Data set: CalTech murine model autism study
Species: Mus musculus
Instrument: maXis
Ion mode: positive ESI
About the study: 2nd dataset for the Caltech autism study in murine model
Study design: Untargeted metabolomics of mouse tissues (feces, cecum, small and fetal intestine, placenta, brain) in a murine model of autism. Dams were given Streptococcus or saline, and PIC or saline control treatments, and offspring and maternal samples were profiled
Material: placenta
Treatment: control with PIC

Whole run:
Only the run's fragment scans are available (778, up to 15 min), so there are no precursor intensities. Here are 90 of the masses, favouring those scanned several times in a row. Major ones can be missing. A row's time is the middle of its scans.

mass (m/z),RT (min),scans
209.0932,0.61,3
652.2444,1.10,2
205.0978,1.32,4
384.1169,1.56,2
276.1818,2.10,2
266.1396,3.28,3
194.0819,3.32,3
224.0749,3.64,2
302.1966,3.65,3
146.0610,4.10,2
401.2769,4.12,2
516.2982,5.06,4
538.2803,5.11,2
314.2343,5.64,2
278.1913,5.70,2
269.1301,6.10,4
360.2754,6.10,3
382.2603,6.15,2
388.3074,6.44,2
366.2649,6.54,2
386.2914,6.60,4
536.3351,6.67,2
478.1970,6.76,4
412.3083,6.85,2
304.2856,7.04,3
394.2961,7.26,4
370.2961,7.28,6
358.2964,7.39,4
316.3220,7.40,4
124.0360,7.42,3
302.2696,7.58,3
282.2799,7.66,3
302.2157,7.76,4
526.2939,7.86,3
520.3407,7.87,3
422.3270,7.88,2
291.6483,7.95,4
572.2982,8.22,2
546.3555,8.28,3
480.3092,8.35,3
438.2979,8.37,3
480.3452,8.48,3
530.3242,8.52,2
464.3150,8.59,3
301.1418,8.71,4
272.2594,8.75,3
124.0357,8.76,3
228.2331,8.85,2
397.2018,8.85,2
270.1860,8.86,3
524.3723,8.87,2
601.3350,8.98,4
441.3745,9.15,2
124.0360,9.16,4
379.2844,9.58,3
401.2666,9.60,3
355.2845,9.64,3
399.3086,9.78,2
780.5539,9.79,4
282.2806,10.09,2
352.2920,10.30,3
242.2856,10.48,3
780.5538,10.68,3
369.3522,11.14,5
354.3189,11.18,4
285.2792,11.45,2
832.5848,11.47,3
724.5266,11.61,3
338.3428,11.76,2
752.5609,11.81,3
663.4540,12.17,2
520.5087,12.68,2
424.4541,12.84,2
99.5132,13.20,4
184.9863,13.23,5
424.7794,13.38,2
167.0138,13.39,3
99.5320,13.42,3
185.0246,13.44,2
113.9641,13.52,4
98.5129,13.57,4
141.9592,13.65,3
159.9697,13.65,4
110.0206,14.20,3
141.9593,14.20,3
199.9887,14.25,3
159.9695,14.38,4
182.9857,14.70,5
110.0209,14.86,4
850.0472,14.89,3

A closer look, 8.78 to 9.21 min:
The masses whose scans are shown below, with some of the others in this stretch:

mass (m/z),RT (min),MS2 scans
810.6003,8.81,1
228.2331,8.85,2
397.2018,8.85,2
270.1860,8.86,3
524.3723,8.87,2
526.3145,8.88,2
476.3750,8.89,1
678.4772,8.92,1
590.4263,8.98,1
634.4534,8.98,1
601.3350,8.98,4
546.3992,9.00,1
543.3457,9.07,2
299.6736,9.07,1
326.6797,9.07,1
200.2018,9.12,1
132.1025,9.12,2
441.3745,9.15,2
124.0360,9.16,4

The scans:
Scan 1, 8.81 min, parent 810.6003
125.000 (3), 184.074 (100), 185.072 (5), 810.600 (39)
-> [M+H]+ of PC 38:4, C46H84NO8P (rule-based lipid annotation).

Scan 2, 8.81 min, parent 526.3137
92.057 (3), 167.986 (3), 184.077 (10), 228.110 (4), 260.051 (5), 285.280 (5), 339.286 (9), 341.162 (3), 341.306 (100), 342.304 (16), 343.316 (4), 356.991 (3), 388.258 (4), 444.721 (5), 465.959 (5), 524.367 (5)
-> Fragments: 342.304 C20H40NO3+, 341.306 C21H41O3+. Likely the lipid LPS 18:0 (C24H48NO9P, [M+H]+).

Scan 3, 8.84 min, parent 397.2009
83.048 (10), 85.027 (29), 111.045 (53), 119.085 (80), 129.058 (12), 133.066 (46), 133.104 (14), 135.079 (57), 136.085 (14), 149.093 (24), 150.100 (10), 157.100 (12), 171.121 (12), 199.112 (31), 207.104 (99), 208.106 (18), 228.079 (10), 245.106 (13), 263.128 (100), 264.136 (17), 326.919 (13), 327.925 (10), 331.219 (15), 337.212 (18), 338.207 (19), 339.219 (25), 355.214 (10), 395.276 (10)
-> Peaks explained: 263.128 C15H19O4+, 207.104 C12H15O3+, 119.085 C9H11+. Ion formula probably C24H29O5+.

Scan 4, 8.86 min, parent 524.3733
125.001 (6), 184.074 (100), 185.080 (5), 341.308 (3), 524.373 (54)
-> The ion is C26H55NO7P+. Class: Glycerophospholipids.

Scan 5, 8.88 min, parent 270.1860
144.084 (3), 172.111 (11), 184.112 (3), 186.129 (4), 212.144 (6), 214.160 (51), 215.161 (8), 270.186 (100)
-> C18H24NO+; most likely C18H23NO as [M+H]+. No structure assigned. This scan alone may not settle the call.

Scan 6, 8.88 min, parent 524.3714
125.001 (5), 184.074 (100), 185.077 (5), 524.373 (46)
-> Fragment formulas: 184.074 C5H15NO4P+, 125.001 C2H6O4P+. The ion is C26H55NO7P+. Class: Glycerophospholipids.

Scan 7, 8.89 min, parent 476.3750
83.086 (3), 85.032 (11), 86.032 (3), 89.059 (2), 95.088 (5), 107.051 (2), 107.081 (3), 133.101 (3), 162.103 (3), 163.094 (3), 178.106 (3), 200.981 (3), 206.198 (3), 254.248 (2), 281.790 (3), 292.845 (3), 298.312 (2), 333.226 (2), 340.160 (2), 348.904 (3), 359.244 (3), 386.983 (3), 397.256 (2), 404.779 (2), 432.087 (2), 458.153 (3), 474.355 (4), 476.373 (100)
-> Ion formula probably C29H50NO4+.

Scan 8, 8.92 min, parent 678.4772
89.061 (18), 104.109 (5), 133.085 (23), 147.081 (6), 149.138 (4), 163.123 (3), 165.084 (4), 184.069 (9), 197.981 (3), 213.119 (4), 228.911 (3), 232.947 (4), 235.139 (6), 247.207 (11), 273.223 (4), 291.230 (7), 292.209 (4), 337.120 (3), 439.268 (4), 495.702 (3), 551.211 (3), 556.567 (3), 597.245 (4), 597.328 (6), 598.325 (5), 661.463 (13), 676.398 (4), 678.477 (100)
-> Fragments: 247.207 C17H27O+, 89.061 C4H9O2+. Ion formula probably C35H68NO11+.

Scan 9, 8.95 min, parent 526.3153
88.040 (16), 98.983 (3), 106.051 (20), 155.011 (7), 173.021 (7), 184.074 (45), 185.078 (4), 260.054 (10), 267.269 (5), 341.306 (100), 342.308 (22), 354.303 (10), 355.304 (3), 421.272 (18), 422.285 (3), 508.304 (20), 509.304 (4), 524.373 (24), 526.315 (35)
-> Peaks explained: 341.306 C21H41O3+, 184.074 C5H15NO4P+. Lipid LPS 18:0 (C24H48NO9P, [M+H]+); chains and positions are not fixed.

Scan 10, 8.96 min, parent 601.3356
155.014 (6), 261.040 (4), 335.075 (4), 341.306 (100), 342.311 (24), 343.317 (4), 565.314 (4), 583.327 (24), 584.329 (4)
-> Assigned product ions: 583.327 C27H52O11P+, 341.306 C21H41O3+. Lipid LPI 18:0 (C27H53O12P, [M+H]+); chains and positions are not fixed.

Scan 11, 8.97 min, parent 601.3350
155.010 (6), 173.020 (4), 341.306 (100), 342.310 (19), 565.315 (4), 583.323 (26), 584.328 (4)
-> Lipid LPI 18:0 (C27H53O12P, [M+H]+); chains and positions are not fixed.

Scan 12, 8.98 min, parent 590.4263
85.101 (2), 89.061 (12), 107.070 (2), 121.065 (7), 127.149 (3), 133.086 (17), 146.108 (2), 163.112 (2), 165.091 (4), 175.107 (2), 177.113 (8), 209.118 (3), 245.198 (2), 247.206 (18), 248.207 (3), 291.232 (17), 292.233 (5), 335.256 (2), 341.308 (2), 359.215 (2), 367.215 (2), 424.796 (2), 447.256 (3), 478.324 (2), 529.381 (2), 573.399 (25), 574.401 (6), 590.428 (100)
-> Losses from the precursor: NH3 to 573.399. Fragment formulas: 573.399 C31H57O9+, 247.206 C17H27O+. C31H60NO9+; most likely C31H56O9 as [M+NH4]+. No structure assigned.
Candidates for C31H56O9 [M+NH4]+, with the chance of each:
  CCCCCCC(C)(C)c1ccc(OCCOCCOCCOCCOCCOCCOCCOCCO)cc1, p=19%
  CCCCCCCCCc1ccc(OCCOCCOCCOCCOCCOCCOCCOCCO)cc1, p=18%
  something else, p=63%

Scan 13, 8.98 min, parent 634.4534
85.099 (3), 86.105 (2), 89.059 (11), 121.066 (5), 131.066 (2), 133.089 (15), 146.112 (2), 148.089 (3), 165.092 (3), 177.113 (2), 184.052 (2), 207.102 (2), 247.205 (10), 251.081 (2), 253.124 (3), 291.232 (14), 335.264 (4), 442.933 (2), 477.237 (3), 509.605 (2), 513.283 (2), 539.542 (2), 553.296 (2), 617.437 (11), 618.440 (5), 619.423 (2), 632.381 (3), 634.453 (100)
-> Fragments: 291.232 C19H31O2+, 89.059 C4H9O2+. The ion is C33H64NO10+. Class: Phenol ethers.

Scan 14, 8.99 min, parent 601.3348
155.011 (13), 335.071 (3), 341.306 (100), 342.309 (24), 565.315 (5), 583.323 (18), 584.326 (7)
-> Fragments: 583.323 C27H52O11P+, 565.315 C27H50O10P+, 341.306 C21H41O3+, 155.011 C3H8O5P+. Lipid LPI 18:0 (C27H53O12P, [M+H]+); chains and positions are not fixed.

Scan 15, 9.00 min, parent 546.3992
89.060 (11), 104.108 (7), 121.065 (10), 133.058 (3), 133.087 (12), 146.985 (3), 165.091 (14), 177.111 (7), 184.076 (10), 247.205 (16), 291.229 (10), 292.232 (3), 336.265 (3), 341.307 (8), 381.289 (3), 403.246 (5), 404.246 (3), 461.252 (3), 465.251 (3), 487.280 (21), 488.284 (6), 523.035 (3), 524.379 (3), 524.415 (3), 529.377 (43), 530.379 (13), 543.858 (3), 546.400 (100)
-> Assigned ions: 529.377 C29H53O8+, 247.205 C17H27O+, 184.076 C12H10NO+, 165.091 C10H13O2+. The ion is C29H56NO8+.

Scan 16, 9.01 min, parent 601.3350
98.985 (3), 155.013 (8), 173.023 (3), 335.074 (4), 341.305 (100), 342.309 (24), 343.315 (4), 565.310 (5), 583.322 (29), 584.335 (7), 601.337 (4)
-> Fragments: 341.305 C21H41O3+, 335.074 C9H20O11P+. Lipid LPI 18:0 (C27H53O12P, [M+H]+); chains and positions are not fixed.

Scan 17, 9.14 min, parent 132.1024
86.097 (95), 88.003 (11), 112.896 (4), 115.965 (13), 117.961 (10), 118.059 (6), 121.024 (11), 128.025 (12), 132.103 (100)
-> Losses from the precursor: CH2O2 to 86.097. [M+H]+ of C6H13NO2; a weak lead is Leucine, CC(C)CC(N)C(=O)O or something close to it. Class: Carboxylic acids and derivatives.

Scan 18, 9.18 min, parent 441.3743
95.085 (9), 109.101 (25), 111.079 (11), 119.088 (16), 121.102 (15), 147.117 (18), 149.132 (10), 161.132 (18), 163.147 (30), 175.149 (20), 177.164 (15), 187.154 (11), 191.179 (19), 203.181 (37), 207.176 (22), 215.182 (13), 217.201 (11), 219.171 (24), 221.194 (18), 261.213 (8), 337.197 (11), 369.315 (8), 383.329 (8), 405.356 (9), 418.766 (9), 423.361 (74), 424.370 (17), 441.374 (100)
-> The ion is C30H49O2+. Class: Prenol lipids.

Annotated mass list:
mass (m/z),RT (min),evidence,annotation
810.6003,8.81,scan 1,"PC 38:4, C46H84NO8P [M+H]+"
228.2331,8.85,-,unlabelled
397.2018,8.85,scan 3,tentatively C24H29O5+
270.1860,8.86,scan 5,probably C18H23NO [M+H]+
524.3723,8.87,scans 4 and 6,C26H55NO7P+
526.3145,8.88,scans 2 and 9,"likely LPS 18:0, C24H48NO9P [M+H]+"
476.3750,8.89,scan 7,tentatively C29H50NO4+
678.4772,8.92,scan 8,tentatively C35H68NO11+
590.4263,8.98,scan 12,probably C31H56O9 [M+NH4]+
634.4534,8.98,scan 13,C33H64NO10+
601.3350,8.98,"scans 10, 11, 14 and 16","LPI 18:0, C27H53O12P [M+H]+"
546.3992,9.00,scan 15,C29H56NO8+
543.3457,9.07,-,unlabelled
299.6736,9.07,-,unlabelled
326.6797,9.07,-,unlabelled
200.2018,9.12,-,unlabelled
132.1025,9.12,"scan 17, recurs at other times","tentatively Leucine or an isomer, C6H13NO2 [M+H]+ (perhaps background, or a peak's tail)"
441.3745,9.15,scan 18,C30H49O2+
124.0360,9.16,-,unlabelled